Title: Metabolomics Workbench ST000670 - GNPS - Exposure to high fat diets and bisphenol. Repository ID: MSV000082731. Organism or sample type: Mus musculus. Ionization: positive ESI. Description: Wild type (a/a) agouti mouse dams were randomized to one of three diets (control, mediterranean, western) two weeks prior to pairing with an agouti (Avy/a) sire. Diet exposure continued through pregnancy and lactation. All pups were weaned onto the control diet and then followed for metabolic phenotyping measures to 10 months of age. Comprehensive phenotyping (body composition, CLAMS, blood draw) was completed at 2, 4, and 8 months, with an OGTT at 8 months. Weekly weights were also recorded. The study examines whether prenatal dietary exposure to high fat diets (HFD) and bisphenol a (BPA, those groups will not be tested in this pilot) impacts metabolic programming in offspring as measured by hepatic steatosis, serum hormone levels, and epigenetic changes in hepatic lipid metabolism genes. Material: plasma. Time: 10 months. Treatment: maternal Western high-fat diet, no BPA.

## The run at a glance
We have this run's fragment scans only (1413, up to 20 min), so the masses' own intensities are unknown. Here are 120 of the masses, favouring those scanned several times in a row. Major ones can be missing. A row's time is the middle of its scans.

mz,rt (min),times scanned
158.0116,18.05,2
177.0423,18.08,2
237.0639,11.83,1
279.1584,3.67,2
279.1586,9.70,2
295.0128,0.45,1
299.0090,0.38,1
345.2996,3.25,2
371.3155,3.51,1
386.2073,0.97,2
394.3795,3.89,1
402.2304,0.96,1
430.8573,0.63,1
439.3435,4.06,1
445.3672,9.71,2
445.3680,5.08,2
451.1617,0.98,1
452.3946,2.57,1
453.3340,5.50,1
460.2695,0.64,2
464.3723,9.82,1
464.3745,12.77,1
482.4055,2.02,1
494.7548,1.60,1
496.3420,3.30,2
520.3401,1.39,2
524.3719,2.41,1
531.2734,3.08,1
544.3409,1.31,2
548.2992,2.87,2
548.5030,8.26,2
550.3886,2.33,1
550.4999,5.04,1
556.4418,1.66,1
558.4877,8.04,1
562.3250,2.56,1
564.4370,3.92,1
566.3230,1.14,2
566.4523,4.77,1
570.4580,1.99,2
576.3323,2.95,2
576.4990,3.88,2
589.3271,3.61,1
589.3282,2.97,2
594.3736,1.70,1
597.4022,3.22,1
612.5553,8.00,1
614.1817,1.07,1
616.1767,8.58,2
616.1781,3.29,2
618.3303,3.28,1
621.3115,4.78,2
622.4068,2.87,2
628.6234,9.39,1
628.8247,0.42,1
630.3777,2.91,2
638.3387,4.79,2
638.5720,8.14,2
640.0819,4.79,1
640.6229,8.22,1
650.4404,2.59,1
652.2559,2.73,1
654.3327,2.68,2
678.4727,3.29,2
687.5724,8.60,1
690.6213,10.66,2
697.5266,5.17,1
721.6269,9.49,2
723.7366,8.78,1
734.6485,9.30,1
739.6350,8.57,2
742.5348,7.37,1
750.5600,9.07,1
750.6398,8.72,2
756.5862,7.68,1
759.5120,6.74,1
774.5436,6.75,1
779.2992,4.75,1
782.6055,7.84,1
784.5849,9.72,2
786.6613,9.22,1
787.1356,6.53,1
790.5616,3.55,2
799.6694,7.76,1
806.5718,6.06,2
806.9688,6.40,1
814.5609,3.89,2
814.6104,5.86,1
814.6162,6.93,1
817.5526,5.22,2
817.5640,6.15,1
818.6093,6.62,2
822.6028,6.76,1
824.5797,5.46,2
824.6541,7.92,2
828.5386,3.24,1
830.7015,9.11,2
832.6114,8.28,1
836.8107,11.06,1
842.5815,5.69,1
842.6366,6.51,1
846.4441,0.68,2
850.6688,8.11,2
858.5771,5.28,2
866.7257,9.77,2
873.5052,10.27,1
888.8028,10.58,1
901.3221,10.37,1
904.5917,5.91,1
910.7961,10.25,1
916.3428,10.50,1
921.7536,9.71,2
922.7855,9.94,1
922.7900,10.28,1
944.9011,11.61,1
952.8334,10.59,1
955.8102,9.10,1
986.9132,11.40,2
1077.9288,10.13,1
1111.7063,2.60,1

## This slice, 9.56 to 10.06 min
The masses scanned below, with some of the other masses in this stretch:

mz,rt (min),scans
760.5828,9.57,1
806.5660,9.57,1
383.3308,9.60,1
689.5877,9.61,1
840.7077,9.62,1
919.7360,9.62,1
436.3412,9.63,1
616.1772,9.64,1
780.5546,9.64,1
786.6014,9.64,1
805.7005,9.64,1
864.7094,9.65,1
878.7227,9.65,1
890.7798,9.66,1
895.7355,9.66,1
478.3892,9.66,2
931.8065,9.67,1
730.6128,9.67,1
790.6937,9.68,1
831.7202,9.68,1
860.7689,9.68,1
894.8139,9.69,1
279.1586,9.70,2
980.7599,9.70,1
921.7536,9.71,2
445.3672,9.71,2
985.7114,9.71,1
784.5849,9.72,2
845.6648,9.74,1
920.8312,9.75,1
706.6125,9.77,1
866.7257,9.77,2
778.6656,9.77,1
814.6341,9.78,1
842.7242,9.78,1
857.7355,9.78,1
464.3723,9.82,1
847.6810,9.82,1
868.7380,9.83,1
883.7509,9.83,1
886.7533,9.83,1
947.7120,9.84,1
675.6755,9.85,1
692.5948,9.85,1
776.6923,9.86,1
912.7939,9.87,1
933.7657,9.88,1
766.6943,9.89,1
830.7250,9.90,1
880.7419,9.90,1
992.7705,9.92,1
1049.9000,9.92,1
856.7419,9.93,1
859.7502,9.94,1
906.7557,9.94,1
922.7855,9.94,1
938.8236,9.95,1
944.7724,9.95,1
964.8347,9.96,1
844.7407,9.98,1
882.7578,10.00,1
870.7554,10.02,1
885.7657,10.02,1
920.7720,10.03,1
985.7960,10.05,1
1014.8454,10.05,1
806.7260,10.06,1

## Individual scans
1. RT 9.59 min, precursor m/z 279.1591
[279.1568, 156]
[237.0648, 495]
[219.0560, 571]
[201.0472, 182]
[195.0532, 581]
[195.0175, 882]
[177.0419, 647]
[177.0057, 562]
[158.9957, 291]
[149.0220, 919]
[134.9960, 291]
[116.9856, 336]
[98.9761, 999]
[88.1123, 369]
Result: Ion formula C16H23O4+; adduct and structure open. Some main peaks are unassigned, so the spectrum may be mixed.

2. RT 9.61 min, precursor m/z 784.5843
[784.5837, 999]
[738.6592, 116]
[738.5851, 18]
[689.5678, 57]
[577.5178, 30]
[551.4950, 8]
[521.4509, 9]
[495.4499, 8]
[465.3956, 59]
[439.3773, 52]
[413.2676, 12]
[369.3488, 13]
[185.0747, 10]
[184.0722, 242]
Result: Likely formula C44H82NO8P ([M+H]+, ion C44H83NO8P+). Estimated probability 0.98. Likely class: Glycerophospholipids.
Peak formulas, by exact mass:
184.0722 C5H15NO4P+
369.3488 C27H45+
439.3773 C27H51O4+
465.3956 C29H53O4+
577.5178 C37H69O4+
784.5837 C44H83NO8P+ precursor

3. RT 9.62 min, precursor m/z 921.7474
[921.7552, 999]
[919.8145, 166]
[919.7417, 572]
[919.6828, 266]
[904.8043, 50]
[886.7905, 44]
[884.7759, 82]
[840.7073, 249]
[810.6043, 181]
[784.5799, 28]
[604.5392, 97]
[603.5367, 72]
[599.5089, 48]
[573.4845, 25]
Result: Best ion formula, uncertain: C57H102NaO7+. Another ion of the same compound would help confirm this.

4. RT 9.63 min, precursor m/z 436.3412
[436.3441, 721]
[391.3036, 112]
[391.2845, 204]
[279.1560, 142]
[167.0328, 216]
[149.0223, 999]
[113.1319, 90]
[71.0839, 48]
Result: Likely formula C26H42O4 ([M+NH4]+, ion C26H46NO4+). Estimated probability 0.75. Likely class: Benzene and substituted derivatives.
Peak formulas, by exact mass:
113.1319 C8H17+
149.0223 C8H5O3+
167.0328 C8H7O4+
391.2845 C24H39O4+ loss of C2H7N
436.3441 C26H46NO4+ precursor

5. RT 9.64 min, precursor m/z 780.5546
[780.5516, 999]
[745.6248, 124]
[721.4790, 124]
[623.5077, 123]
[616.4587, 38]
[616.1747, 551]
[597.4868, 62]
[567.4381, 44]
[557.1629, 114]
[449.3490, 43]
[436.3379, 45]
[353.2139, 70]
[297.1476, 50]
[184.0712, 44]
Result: Best ion formula, uncertain: C42H80NNaO8P+.

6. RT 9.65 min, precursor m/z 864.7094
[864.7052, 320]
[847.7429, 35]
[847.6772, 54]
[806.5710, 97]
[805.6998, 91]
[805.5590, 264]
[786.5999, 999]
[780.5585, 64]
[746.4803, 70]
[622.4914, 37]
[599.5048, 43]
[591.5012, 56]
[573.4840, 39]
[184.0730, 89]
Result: Best ion formula, uncertain: C55H94NO6+. Some main peaks are unassigned, so the spectrum may be mixed.

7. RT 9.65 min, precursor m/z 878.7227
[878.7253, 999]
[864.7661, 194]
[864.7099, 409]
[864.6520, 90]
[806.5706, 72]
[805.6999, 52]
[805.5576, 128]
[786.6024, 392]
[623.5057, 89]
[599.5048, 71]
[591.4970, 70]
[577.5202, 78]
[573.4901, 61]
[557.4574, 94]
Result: Best ion formula, uncertain: C56H96NO6+. Estimated probability 0.74. Likely class: Glycerolipids.
Peak formulas, by exact mass:
557.4574 C36H61O4+
573.4901 C37H65O4+
577.5202 C37H69O4+
591.4970 C37H67O5+
599.5048 C39H67O4+
623.5057 C41H67O4+
805.6999 C54H93O4+ loss of C2H3NO2
864.7099 C55H94NO6+ loss of CH2
878.7253 C56H96NO6+ precursor

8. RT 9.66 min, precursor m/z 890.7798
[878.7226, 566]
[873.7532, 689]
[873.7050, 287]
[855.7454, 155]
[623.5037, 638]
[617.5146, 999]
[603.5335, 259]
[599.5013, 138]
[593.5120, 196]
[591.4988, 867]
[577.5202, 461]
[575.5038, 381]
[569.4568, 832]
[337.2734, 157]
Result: Likely formula C55H100O7 ([M+NH4]+, ion C55H104NO7+). Estimated probability 0.96. Likely class: Glycerolipids.
Peak formulas, by exact mass:
337.2734 C21H37O3+
575.5038 C37H67O4+
577.5202 C37H69O4+
591.4988 C37H67O5+
593.5120 C37H69O5+
603.5335 C39H71O4+
617.5146 C39H69O5+
855.7454 C55H99O6+ loss of H2O + NH3
873.7532 C55H101O7+ loss of NH3

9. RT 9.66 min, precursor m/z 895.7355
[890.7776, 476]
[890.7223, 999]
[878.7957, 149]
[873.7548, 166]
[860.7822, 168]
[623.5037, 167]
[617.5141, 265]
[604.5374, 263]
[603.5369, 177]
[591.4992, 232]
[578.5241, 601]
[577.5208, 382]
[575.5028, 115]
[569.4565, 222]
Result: Comes out with scan 8, and together they fit one molecule, C55H100O7, as [M+NH4]+ there and [M+Na]+ here. The ion is then C55H100NaO7+.
Peak formulas, by exact mass:
623.5037 C39H68NaO4+

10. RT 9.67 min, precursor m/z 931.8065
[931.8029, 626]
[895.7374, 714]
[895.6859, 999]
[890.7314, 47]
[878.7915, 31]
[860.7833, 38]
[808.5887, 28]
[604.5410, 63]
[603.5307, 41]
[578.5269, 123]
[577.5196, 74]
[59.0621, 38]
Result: Best ion formula, uncertain: C57H107N2O7+. Another ion of the same compound would help confirm this. Some main peaks are unassigned, so the spectrum may be mixed.

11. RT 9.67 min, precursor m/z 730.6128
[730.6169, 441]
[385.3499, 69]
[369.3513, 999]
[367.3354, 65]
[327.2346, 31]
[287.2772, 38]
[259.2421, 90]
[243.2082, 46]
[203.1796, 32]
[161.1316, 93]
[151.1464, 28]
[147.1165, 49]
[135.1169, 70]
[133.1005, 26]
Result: Probably CE 22:6;O, C49H76O3, as [M+NH4]+. Estimated probability 0.79.
Peak formulas, by exact mass:
135.1169 C10H15+
147.1165 C11H15+
161.1316 C12H17+
259.2421 C19H31+
367.3354 C27H43+
369.3513 C27H45+
385.3499 C27H45O+
730.6169 C49H80NO3+ precursor

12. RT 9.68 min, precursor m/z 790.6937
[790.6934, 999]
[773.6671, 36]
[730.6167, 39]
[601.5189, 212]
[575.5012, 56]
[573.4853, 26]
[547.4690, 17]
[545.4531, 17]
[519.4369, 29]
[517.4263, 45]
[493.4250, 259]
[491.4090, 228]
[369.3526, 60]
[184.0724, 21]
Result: Lipid: TG 46:3 (C49H88O6, [M+NH4]+). Sum composition; the individual chains are not resolved.
Peak formulas, by exact mass:
369.3526 C27H45+
491.4090 C31H55O4+
493.4250 C31H57O4+
517.4263 C33H57O4+
519.4369 C33H59O4+
545.4531 C35H61O4+
547.4690 C35H63O4+
573.4853 C37H65O4+
575.5012 C37H67O4+
601.5189 C39H69O4+
773.6671 C49H89O6+ loss of NH3
790.6934 C49H92NO6+ precursor

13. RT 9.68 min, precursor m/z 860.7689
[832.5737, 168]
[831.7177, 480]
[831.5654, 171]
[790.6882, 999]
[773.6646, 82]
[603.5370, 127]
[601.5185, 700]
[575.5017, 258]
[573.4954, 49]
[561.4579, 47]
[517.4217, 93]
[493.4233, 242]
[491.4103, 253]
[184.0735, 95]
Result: Best ion formula, uncertain: C54H102NO6+. Estimated probability 0.80. Likely class: Glycerolipids.
Peak formulas, by exact mass:
491.4103 C31H55O4+
493.4233 C31H57O4+
517.4217 C33H57O4+
575.5017 C37H67O4+
601.5185 C39H69O4+
603.5370 C39H71O4+
773.6646 C49H89O6+ loss of C5H13N
790.6882 C49H92NO6+ loss of C5H10

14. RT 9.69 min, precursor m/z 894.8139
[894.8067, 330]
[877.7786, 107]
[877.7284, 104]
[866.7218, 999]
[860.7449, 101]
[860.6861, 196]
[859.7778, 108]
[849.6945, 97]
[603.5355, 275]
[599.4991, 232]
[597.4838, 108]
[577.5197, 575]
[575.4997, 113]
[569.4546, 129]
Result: Best ion formula, uncertain: C55H108NO7+.

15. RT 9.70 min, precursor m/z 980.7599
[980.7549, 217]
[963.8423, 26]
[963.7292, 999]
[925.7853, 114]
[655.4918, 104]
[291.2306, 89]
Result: Best ion formula, uncertain: C58H103NNaO9+. Another ion of the same compound would help confirm this. Estimated probability 0.60.
Peak formulas, by exact mass:
963.7292 C58H100NaO9+ loss of NH3
980.7549 C58H103NNaO9+ precursor

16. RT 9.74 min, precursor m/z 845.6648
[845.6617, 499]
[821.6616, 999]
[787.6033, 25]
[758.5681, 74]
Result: Best ion formula, uncertain: C53H90NaO6+. Another ion of the same compound would help confirm this.

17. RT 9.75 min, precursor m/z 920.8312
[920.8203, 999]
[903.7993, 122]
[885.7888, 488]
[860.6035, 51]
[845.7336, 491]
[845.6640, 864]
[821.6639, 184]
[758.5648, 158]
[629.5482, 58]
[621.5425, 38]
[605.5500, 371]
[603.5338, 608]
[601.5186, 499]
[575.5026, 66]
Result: Ion formula C57H110NO7+; adduct and structure open. This scan alone may not settle the call.

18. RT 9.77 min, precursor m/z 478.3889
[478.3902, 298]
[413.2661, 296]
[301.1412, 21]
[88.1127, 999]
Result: Best ion formula, uncertain: C29H52NO4+. This scan alone may not settle the call. Estimated probability 0.81.
Peak formulas, by exact mass:
88.1127 C5H14N+
478.3902 C29H52NO4+ precursor

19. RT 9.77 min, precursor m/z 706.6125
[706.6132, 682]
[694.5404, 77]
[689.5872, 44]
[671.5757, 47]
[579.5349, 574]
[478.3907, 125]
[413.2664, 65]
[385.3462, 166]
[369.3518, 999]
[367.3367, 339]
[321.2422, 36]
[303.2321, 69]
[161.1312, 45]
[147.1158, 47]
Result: Ion formula C47H80NO3+; adduct and structure open. Estimated probability 0.99. Likely class: Steroids and steroid derivatives.
Peak formulas, by exact mass:
147.1158 C11H15+
161.1312 C12H17+
303.2321 C20H31O2+
367.3367 C27H43+
369.3518 C27H45+
385.3462 C27H45O+
671.5757 C47H75O2+ loss of H2O + NH3
689.5872 C47H77O3+ loss of NH3
706.6132 C47H80NO3+ precursor

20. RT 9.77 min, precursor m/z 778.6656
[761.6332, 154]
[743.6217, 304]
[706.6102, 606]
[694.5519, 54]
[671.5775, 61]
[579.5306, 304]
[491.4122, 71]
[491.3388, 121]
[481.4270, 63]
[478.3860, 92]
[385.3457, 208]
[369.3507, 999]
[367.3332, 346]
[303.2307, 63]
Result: Mass differences fit NH3 to 761.6332.

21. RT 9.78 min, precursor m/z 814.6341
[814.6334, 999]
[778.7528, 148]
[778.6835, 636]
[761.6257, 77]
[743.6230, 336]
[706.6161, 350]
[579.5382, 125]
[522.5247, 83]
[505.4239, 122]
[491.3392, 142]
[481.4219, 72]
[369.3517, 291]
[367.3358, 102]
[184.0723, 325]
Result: Level 3: PC 38:2 | C46H88NO8P | [M+H]+. Sum composition; the individual chains are not resolved.
Peak formulas, by exact mass:
184.0723 C5H15NO4P+
367.3358 C27H43+
369.3517 C27H45+
481.4219 C30H57O4+
505.4239 C32H57O4+
522.5247 C34H68NO2+
579.5382 C37H71O4+
814.6334 C46H89NO8P+ precursor

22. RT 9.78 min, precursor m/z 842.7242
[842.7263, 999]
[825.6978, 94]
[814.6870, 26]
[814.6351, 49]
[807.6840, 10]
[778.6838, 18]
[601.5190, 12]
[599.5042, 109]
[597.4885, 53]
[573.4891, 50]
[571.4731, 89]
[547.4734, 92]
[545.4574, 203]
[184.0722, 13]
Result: triacylglycerol; TG 50:5; C53H92O6; [M+NH4]+. Only the total of carbons and double bonds is known.
Peak formulas, by exact mass:
545.4574 C35H61O4+
547.4734 C35H63O4+
571.4731 C37H63O4+
573.4891 C37H65O4+
597.4885 C39H65O4+
599.5042 C39H67O4+
601.5190 C39H69O4+
807.6840 C53H91O5+ loss of H2O + NH3
814.6870 C51H92NO6+ loss of C2H4
825.6978 C53H93O6+ loss of NH3
842.7263 C53H96NO6+ precursor

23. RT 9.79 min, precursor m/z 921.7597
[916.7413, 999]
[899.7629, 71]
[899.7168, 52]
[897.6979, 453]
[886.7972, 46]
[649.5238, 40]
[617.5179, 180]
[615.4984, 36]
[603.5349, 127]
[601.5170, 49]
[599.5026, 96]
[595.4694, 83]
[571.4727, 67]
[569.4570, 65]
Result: Best ion formula, uncertain: C57H102NaO7+. Another ion of the same compound would help confirm this.

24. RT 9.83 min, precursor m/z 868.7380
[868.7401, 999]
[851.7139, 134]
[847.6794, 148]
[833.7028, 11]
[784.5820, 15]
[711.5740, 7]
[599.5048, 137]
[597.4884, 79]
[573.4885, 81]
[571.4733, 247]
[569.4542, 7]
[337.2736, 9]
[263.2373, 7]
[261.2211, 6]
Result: Level 3: TG 52:6 | C55H94O6 | [M+NH4]+.
Peak formulas, by exact mass:
571.4733 C37H63O4+
573.4885 C37H65O4+
597.4884 C39H65O4+
599.5048 C39H67O4+
833.7028 C55H93O5+ loss of H2O + NH3
851.7139 C55H95O6+ loss of NH3
868.7401 C55H98NO6+ precursor

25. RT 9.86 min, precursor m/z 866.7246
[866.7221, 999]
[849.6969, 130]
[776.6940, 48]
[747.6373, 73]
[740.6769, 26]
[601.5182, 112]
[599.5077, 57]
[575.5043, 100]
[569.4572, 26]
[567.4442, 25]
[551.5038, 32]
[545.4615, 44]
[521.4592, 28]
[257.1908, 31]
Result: Ion formula C55H96NO6+; adduct and structure open. Estimated probability 0.93. Likely class: Glycerolipids.
Peak formulas, by exact mass:
257.1908 C18H25O+
551.5038 C35H67O4+
567.4442 C37H59O4+
569.4572 C37H61O4+
575.5043 C37H67O4+
599.5077 C39H67O4+
601.5182 C39H69O4+
776.6940 C52H90NO3+ loss of C3H6O3
849.6969 C55H93O6+ loss of NH3
866.7221 C55H96NO6+ precursor

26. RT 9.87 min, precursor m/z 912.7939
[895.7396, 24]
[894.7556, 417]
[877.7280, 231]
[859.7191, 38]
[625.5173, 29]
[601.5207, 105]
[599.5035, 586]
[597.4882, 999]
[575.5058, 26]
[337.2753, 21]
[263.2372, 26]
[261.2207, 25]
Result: Likely formula C58H102O6 ([M+NH4]+, ion C58H106NO6+). Estimated probability 0.79. Likely class: Glycerolipids. This scan alone may not settle the call.
Peak formulas, by exact mass:
597.4882 C39H65O4+
599.5035 C39H67O4+
601.5207 C39H69O4+

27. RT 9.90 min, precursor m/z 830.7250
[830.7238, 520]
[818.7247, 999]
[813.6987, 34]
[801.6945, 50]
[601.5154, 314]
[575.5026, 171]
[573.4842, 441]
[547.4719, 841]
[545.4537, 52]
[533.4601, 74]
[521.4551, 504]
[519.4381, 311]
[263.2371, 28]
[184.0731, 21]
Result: Ion formula C52H96NO6+; adduct and structure open. Estimated probability 0.98. Likely class: Glycerolipids.
Peak formulas, by exact mass:
519.4381 C33H59O4+
521.4551 C33H61O4+
533.4601 C34H61O4+
545.4537 C35H61O4+
547.4719 C35H63O4+
573.4842 C37H65O4+
575.5026 C37H67O4+
601.5154 C39H69O4+
801.6945 C51H93O6+ loss of CH3N
830.7238 C52H96NO6+ precursor

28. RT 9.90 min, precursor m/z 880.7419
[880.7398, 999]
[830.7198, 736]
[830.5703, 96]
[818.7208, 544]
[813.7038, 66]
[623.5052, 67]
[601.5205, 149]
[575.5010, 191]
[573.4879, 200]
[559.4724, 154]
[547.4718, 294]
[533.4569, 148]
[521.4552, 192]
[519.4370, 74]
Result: Ion formula C56H98NO6+; adduct and structure open. Estimated probability 0.93. Likely class: Glycerolipids.
Peak formulas, by exact mass:
519.4370 C33H59O4+
521.4552 C33H61O4+
533.4569 C34H61O4+
547.4718 C35H63O4+
559.4724 C36H63O4+
573.4879 C37H65O4+
575.5010 C37H67O4+
601.5205 C39H69O4+
623.5052 C41H67O4+
830.7198 C52H96NO6+ loss of C4H2
880.7398 C56H98NO6+ precursor

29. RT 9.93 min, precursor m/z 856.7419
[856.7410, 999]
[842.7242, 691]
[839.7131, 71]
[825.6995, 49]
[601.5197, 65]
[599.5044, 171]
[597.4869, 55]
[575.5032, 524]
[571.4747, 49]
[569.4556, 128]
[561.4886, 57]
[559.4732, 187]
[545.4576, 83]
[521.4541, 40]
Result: Ion formula C54H98NO6+; adduct and structure open. Estimated probability 0.99. Likely class: Glycerolipids.
Peak formulas, by exact mass:
521.4541 C33H61O4+
545.4576 C35H61O4+
559.4732 C36H63O4+
561.4886 C36H65O4+
569.4556 C37H61O4+
571.4747 C37H63O4+
575.5032 C37H67O4+
597.4869 C39H65O4+
599.5044 C39H67O4+
601.5197 C39H69O4+
825.6995 C53H93O6+ loss of CH5N
839.7131 C54H95O6+ loss of NH3
842.7242 C53H96NO6+ loss of CH2
856.7410 C54H98NO6+ precursor

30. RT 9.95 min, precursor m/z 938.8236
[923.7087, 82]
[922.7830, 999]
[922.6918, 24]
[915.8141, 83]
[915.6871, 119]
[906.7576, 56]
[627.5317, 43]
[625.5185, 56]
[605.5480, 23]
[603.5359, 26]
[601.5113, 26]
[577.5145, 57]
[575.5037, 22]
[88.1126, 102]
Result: Ion formula C60H108NO6+; adduct and structure open. Estimated probability 0.90. Likely class: Glycerolipids.
Peak formulas, by exact mass:
577.5145 C37H69O4+
625.5185 C41H69O4+
627.5317 C41H71O4+
922.7830 C59H104NO6+ loss of CH4

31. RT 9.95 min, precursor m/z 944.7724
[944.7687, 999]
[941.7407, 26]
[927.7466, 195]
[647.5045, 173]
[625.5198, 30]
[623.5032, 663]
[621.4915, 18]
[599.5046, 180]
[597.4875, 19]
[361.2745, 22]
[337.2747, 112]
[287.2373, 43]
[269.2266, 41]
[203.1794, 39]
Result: Level 3: TG 58:10 | C61H98O6 | [M+NH4]+.
Peak formulas, by exact mass:
203.1794 C15H23+
269.2266 C20H29+
287.2373 C20H31O+
337.2747 C21H37O3+
599.5046 C39H67O4+
623.5032 C41H67O4+
625.5198 C41H69O4+
647.5045 C43H67O4+
927.7466 C61H99O6+ loss of NH3
944.7687 C61H102NO6+ precursor

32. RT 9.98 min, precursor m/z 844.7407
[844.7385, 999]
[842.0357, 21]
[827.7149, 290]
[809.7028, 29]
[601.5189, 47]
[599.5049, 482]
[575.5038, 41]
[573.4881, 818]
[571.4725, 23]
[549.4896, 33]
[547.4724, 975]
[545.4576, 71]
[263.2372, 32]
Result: Level 3: TG 50:4 | C53H94O6 | [M+NH4]+.
Peak formulas, by exact mass:
545.4576 C35H61O4+
547.4724 C35H63O4+
573.4881 C37H65O4+
575.5038 C37H67O4+
599.5049 C39H67O4+
601.5189 C39H69O4+
827.7149 C53H95O6+ loss of NH3
844.7385 C53H98NO6+ precursor

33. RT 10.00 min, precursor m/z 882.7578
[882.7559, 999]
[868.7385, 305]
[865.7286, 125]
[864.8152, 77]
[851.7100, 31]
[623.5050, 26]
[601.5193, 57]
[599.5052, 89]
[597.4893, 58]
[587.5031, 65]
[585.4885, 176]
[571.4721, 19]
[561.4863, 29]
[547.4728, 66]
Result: Ion formula C56H100NO6+; adduct and structure open. Estimated probability 0.99. Likely class: Glycerolipids.
Peak formulas, by exact mass:
547.4728 C35H63O4+
561.4863 C36H65O4+
571.4721 C37H63O4+
585.4885 C38H65O4+
587.5031 C38H67O4+
597.4893 C39H65O4+
599.5052 C39H67O4+
601.5193 C39H69O4+
623.5050 C41H67O4+
851.7100 C55H95O6+ loss of CH5N
865.7286 C56H97O6+ loss of NH3
868.7385 C55H98NO6+ loss of CH2
882.7559 C56H100NO6+ precursor

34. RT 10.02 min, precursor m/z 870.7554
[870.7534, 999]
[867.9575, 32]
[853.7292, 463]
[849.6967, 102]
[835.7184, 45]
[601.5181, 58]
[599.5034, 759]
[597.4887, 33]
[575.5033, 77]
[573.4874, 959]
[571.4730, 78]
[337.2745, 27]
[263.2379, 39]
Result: [M+NH4]+ of TG 52:5, C55H96O6 (rule-based lipid annotation).
Peak formulas, by exact mass:
263.2379 C18H31O+
571.4730 C37H63O4+
573.4874 C37H65O4+
575.5033 C37H67O4+
599.5034 C39H67O4+
601.5181 C39H69O4+
835.7184 C55H95O5+ loss of H2O + NH3
853.7292 C55H97O6+ loss of NH3
870.7534 C55H100NO6+ precursor

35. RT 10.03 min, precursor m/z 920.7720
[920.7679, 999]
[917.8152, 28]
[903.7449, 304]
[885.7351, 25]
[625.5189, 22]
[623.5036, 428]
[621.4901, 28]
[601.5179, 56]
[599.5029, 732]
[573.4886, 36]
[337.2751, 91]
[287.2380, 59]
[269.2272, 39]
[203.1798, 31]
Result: Level 3: TG 56:8 | C59H98O6 | [M+NH4]+.
Peak formulas, by exact mass:
203.1798 C15H23+
269.2272 C20H29+
287.2380 C20H31O+
337.2751 C21H37O3+
573.4886 C37H65O4+
599.5029 C39H67O4+
601.5179 C39H69O4+
623.5036 C41H67O4+
903.7449 C59H99O6+ loss of NH3
920.7679 C59H102NO6+ precursor

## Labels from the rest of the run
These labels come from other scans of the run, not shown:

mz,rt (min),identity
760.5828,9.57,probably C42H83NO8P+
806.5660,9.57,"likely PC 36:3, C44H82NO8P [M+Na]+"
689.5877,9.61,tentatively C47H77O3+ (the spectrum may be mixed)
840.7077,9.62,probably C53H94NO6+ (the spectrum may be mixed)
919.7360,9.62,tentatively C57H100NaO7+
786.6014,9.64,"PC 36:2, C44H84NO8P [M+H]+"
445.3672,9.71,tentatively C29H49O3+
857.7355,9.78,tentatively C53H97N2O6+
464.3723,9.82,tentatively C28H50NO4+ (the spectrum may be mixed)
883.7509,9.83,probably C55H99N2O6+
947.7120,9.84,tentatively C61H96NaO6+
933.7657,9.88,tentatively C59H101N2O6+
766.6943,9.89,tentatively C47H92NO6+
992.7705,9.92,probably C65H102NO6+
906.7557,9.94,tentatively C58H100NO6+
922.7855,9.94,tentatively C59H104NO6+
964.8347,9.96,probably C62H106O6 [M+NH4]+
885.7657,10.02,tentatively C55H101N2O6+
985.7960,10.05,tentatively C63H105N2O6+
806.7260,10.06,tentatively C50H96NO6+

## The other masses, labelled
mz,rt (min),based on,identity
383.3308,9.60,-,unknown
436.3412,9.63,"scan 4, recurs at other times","probably C26H42O4 [M+NH4]+ (perhaps background, or a peak's tail)"
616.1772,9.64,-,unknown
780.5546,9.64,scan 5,tentatively C42H80NNaO8P+
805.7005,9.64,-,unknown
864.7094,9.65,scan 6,tentatively C55H94NO6+ (the spectrum may be mixed)
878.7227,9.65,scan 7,tentatively C56H96NO6+
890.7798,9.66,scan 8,probably C55H100O7 [M+NH4]+
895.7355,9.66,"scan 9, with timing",probably [M+Na]+ of the molecule that gives 890.7798 (C55H100O7)
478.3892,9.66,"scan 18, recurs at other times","tentatively C29H52NO4+ (perhaps background, or a peak's tail)"
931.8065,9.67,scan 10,tentatively C57H107N2O7+ (the spectrum may be mixed)
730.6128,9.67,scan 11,"likely CE 22:6;O, C49H76O3 [M+NH4]+"
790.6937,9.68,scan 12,"TG 46:3, C49H88O6 [M+NH4]+"
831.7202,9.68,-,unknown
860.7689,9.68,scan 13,tentatively C54H102NO6+
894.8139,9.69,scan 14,tentatively C55H108NO7+
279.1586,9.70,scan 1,probably C16H23O4+ (the spectrum may be mixed)
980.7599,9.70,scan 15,tentatively C58H103NNaO9+
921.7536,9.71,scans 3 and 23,tentatively C57H102NaO7+
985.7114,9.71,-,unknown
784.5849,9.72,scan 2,probably C44H82NO8P [M+H]+
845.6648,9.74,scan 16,tentatively C53H90NaO6+
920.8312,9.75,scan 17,probably C57H110NO7+
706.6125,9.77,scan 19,C47H80NO3+
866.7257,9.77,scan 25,C55H96NO6+
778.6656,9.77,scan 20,unknown
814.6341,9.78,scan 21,"PC 38:2, C46H88NO8P [M+H]+"
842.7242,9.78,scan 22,"TG 50:5, C53H92O6 [M+NH4]+"
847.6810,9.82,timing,probably [M+Na]+ of the molecule that gives 842.7242 (TG 50:5)
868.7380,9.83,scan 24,"TG 52:6, C55H94O6 [M+NH4]+"
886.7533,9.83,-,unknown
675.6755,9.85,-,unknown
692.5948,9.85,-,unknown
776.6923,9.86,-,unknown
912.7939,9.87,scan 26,probably C58H102O6 [M+NH4]+
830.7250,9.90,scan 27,C52H96NO6+
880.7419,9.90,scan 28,C56H98NO6+
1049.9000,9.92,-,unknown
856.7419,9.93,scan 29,C54H98NO6+
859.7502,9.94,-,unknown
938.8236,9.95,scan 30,C60H108NO6+
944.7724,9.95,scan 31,"TG 58:10, C61H98O6 [M+NH4]+"
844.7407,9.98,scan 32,"TG 50:4, C53H94O6 [M+NH4]+"
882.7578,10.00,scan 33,C56H100NO6+
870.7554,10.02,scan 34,"TG 52:5, C55H96O6 [M+NH4]+"
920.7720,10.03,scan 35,"TG 56:8, C59H98O6 [M+NH4]+"
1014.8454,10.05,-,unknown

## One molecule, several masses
- At 9.66 min, 2 masses probably come from one molecule, C55H100O7: 890.7798 [M+NH4]+ and 895.7355 [M+Na]+.
- At 9.78 min, 2 masses probably come from one molecule, TG 50:5 (C53H92O6): 842.7242 [M+NH4]+ and 847.6810 [M+Na]+.